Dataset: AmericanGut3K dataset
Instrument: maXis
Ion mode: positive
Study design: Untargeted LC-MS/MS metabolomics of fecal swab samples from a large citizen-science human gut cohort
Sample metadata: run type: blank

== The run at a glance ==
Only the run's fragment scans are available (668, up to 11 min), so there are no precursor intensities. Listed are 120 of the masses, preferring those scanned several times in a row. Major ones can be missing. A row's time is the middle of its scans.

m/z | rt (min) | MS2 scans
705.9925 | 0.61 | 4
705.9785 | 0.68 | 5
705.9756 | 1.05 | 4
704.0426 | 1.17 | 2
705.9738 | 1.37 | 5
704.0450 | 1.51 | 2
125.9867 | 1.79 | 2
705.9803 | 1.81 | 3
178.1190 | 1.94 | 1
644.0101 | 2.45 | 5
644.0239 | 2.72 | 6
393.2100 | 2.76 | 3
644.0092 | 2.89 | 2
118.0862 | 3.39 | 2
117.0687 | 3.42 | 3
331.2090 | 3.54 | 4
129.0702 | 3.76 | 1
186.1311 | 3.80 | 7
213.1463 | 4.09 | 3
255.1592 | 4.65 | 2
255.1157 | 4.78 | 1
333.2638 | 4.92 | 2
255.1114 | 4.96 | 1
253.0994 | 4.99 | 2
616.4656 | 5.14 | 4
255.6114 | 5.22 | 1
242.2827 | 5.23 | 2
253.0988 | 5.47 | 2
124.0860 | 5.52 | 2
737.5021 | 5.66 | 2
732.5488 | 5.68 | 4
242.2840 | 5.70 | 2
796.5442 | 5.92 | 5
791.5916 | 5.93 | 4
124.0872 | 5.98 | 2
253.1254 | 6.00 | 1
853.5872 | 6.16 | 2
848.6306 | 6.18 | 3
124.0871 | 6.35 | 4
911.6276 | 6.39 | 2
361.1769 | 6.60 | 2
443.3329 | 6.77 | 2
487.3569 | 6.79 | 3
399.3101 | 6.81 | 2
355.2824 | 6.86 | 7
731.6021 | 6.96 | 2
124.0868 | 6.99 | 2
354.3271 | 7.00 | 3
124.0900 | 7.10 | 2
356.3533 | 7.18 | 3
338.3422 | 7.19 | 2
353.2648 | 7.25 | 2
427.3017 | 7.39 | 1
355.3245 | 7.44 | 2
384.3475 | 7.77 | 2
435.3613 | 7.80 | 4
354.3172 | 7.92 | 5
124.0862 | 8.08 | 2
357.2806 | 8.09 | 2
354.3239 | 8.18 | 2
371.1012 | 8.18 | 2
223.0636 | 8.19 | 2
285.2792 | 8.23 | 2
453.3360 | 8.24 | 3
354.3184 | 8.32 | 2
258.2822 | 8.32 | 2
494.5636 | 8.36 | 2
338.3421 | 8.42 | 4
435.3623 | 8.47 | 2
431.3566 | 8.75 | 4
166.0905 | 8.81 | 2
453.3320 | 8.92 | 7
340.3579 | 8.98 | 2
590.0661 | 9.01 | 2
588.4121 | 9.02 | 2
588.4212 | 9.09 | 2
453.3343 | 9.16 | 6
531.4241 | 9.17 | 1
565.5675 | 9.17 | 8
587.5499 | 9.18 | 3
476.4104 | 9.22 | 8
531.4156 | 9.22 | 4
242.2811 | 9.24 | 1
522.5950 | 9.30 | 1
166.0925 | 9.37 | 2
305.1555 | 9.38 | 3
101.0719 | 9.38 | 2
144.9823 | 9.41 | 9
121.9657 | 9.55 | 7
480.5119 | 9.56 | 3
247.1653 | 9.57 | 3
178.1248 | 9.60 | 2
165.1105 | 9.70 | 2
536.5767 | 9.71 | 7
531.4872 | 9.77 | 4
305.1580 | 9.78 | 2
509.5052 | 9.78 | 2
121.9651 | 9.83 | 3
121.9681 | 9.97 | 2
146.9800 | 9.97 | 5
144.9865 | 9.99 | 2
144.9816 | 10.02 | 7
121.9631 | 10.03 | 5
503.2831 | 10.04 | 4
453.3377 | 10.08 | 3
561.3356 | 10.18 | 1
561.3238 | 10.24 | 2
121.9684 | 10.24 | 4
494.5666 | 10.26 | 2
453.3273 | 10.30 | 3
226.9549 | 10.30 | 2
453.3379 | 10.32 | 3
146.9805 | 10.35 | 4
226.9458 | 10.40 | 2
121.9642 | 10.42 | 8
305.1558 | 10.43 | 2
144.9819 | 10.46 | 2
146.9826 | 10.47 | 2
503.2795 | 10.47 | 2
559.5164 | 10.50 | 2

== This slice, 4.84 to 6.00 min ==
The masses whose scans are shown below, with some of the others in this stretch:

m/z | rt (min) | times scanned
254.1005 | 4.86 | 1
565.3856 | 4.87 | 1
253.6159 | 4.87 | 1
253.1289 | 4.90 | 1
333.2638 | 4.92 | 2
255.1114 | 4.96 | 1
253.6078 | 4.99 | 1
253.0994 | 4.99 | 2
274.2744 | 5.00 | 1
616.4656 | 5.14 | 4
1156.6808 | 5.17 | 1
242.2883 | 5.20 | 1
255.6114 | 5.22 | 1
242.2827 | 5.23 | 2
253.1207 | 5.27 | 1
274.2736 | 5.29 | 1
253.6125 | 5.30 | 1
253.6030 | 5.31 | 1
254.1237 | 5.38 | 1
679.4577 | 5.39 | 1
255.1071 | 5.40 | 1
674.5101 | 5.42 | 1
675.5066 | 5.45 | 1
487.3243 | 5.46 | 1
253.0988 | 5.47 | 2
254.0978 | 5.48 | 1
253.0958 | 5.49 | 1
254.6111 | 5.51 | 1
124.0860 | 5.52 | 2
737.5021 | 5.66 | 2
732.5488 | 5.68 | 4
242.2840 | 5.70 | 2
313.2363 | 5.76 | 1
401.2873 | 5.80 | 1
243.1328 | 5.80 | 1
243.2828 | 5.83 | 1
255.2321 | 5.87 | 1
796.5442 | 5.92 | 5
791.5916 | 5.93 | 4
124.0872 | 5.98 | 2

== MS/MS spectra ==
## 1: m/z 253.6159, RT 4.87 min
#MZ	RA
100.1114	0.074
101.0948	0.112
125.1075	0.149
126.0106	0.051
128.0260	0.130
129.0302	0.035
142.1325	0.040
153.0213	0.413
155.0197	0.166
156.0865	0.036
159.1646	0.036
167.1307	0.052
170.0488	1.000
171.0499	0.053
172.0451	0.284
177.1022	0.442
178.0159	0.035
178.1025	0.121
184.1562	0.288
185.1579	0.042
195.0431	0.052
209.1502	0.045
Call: No formula scored well. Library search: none.

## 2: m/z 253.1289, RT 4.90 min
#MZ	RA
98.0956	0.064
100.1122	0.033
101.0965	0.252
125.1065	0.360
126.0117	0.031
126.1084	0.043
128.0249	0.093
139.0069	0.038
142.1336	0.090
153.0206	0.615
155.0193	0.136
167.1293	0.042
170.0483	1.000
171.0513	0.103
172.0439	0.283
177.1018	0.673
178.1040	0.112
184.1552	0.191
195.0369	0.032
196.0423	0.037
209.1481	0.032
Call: Fragments with one fitting formula: 125.1065 C7H13N2+, 101.0965 C6H13O+, 98.0956 C6H12N+. No formula scored well. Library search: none.

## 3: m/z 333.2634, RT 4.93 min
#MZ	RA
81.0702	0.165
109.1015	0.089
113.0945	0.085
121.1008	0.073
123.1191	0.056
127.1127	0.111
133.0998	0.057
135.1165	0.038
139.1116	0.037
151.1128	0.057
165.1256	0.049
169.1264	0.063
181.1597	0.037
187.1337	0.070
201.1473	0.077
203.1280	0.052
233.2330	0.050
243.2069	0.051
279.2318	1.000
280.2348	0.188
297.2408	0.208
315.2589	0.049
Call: Best ion formula, uncertain: C18H37O5+. This scan alone may not settle the call.
Fragment ions:
- m/z 81.0702 C6H9+
- m/z 109.1015 C8H13+
- m/z 121.1008 C9H13+
- m/z 201.1473 C11H21O3+
- m/z 203.1280 C10H19O4+
- m/z 279.2318 C18H31O2+
- m/z 297.2408 C18H33O3+

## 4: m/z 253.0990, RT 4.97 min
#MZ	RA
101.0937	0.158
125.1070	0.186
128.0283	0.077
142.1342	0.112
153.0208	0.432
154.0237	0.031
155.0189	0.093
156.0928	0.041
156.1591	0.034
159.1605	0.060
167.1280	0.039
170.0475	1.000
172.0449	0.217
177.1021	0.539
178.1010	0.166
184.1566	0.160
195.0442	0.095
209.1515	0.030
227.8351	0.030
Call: Fragments with one fitting formula: 125.1070 C7H13N2+. No formula scored well. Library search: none.

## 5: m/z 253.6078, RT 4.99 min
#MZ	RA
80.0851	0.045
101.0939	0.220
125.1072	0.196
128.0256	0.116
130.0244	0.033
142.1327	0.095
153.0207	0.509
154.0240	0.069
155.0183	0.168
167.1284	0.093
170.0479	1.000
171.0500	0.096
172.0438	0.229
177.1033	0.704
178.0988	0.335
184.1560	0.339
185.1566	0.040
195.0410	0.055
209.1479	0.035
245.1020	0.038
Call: No formula scored well. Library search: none.

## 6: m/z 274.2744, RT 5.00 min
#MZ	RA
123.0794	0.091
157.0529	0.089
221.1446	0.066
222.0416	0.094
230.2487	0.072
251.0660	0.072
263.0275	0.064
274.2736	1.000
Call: Best ion formula, uncertain: C16H36NO2+.

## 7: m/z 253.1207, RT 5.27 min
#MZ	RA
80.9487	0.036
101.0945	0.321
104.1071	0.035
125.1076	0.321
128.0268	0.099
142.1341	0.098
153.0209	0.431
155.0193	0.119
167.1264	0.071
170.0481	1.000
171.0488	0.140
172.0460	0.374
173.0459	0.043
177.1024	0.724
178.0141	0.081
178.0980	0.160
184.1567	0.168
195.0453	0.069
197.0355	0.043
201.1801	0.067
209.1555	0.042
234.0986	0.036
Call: C12H18ClN4+; most likely C12H17ClN4 as [M+H]+. No structure assigned.
Fragment ions:
- m/z 125.1076 C7H13N2+
- m/z 128.0268 C6H7ClN+
- m/z 142.1341 C7H16N3+
- m/z 153.0209 C7H6ClN2+
- m/z 170.0481 C7H9ClN3+

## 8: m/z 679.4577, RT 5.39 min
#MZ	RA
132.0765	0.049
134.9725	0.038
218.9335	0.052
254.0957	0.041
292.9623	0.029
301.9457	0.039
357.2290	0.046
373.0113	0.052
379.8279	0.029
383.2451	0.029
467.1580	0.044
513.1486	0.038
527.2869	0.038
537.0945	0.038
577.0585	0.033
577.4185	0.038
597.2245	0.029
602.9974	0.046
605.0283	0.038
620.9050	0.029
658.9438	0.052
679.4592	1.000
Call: Best ion formula, uncertain: C33H68NaO12+. Another ion of the same compound would help confirm this.

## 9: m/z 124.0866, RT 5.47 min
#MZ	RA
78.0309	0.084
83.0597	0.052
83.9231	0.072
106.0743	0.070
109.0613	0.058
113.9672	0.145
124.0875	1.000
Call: Best ion formula, uncertain: C6H10N3+.

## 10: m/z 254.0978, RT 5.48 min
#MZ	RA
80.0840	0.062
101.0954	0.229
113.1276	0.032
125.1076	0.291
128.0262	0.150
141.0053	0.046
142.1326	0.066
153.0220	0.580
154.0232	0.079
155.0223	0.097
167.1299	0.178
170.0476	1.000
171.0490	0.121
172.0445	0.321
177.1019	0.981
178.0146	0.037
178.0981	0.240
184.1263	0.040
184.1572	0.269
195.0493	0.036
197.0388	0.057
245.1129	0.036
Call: Fragments with one fitting formula: 125.1076 C7H13N2+. No formula scored well. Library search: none.

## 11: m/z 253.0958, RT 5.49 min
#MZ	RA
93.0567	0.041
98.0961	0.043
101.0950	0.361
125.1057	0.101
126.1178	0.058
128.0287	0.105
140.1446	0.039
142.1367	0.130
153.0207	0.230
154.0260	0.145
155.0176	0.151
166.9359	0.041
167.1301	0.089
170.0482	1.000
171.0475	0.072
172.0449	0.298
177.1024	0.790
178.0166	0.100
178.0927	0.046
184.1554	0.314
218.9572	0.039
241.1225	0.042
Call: Ranked ion formulas (unconfirmed): C15H13N2O2+ 0.27. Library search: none.

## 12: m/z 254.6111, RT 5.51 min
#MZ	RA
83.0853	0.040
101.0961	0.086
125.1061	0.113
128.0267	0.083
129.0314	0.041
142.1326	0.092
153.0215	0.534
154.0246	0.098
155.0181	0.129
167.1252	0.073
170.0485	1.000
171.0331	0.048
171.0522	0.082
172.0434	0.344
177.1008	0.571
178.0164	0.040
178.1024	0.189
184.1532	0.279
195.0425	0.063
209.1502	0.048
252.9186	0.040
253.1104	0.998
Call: No formula scored well. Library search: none.

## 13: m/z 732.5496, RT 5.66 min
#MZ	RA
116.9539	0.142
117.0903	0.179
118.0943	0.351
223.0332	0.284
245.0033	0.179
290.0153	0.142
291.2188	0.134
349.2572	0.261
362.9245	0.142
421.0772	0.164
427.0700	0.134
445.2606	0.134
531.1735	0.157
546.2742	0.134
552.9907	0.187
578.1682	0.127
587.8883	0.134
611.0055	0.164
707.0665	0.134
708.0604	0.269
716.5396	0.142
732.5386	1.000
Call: Best ion formula, uncertain: C36H78NO13+. This scan alone may not settle the call. Much of the strong signal is not assigned to this ion.

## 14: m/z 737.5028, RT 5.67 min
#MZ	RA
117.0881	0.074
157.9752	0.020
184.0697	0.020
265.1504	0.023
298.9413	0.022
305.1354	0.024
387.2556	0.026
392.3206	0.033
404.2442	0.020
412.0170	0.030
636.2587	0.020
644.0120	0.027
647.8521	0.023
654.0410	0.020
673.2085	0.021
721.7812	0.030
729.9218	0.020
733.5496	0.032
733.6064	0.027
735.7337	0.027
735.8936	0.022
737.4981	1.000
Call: Best ion formula, uncertain: C36H74NaO13+. Another ion of the same compound would help confirm this.

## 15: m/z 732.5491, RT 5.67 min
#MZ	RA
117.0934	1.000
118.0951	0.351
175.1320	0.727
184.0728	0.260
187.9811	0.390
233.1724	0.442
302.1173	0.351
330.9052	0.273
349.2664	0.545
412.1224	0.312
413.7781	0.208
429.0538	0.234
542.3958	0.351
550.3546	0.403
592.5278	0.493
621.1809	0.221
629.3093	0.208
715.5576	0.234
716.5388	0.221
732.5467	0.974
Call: Best ion formula, uncertain: C36H78NO13+. Another ion of the same compound would help confirm this. Much of the strong signal is not assigned to this ion.

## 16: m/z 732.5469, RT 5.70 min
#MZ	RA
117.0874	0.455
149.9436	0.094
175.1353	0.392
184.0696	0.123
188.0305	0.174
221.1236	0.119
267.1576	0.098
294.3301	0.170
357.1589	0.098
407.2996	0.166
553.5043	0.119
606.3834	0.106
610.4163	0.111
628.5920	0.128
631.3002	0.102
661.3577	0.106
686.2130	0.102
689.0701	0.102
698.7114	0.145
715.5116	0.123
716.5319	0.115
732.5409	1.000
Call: Best ion formula, uncertain: C36H78NO13+. This scan alone may not settle the call.

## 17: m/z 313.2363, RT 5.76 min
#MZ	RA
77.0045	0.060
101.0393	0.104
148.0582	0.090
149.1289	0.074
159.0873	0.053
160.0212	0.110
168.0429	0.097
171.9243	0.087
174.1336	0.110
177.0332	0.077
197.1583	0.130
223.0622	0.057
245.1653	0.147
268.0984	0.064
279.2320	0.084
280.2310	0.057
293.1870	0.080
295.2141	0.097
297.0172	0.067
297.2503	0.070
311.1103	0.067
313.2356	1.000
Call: Best ion formula, uncertain: C18H33O4+. This scan alone may not settle the call.

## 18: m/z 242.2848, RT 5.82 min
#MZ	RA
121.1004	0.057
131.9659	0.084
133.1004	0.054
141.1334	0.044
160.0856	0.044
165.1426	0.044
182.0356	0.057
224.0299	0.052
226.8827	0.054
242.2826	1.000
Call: Best ion formula, uncertain: C16H36N+.

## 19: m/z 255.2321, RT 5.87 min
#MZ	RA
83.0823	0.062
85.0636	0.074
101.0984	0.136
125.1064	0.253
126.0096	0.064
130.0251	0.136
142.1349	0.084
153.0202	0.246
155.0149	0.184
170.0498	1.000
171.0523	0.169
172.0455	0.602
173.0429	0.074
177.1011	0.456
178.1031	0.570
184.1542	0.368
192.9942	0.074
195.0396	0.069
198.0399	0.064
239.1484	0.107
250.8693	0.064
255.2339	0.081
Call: Composition C16H31O2+; not identified further. This scan alone may not settle the call. Much of the strong signal is not assigned to this ion.

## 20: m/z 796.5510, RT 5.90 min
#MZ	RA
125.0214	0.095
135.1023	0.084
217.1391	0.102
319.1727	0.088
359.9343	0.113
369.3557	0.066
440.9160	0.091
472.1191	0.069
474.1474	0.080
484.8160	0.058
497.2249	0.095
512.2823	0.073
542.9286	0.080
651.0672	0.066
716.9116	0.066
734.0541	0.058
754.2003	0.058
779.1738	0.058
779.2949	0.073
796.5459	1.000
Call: Best ion formula, uncertain: C42H80NNaO9P+. Another ion of the same compound would help confirm this.

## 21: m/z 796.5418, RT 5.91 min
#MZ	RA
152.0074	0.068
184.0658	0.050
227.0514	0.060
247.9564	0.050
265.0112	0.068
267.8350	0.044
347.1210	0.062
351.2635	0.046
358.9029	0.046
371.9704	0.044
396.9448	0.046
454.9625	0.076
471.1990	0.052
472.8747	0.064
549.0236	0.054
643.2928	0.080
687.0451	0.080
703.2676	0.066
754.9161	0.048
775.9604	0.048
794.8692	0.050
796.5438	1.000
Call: Best ion formula, uncertain: C42H80NNaO9P+. Another ion of the same compound would help confirm this.

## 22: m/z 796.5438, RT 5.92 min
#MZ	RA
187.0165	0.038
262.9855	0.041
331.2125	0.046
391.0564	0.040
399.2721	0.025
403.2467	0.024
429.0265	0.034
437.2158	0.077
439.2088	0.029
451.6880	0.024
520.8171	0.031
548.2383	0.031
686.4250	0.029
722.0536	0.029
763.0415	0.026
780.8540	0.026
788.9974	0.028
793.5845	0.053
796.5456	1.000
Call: Best ion formula, uncertain: C42H80NNaO9P+. Another ion of the same compound would help confirm this.

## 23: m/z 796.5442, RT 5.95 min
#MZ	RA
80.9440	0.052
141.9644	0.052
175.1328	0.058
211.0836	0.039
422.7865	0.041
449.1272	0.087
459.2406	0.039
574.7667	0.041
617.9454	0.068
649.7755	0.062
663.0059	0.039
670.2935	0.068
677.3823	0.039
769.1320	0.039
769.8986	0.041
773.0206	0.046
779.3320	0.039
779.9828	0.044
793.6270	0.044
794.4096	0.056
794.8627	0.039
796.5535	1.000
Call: Best ion formula, uncertain: C42H80NNaO9P+. Another ion of the same compound would help confirm this.

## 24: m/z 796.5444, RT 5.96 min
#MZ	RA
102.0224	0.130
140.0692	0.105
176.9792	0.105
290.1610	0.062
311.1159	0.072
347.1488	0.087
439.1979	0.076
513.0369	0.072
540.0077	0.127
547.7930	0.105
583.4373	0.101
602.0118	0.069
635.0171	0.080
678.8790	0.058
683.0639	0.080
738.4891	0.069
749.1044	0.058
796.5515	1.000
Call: Best ion formula, uncertain: C42H80NNaO9P+. Another ion of the same compound would help confirm this.

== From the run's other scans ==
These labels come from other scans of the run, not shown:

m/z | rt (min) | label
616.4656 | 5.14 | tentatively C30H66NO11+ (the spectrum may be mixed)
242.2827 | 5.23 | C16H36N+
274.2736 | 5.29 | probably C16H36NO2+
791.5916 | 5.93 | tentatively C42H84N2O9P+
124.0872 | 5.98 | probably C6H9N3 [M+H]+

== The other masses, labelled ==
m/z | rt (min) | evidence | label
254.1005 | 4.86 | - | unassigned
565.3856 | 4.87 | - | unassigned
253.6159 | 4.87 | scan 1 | unassigned
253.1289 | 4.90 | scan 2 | unassigned
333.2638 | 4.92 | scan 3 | tentatively C18H37O5+
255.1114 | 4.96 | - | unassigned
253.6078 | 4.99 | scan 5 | unassigned
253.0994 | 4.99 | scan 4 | unassigned
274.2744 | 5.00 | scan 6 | tentatively C16H36NO2+
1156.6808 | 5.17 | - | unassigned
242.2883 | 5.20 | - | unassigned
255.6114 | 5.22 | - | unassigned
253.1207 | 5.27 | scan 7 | probably C12H17ClN4 [M+H]+
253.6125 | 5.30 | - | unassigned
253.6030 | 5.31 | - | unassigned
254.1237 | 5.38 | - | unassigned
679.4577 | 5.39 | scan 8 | tentatively C33H68NaO12+
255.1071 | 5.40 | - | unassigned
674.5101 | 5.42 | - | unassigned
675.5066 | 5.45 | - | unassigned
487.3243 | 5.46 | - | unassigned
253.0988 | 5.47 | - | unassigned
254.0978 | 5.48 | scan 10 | unassigned
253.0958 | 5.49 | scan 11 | unassigned
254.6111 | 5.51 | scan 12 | unassigned
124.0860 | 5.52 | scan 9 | tentatively C6H10N3+
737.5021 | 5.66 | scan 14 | tentatively C36H74NaO13+
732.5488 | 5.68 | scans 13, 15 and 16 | tentatively C36H78NO13+ (the spectrum may be mixed)
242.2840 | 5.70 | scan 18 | tentatively C16H36N+
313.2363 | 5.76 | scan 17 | tentatively C18H33O4+
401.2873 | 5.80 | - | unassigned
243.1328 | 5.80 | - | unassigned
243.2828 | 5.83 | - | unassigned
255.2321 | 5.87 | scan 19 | probably C16H31O2+ (the spectrum may be mixed)
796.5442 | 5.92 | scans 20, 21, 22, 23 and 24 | tentatively C42H80NNaO9P+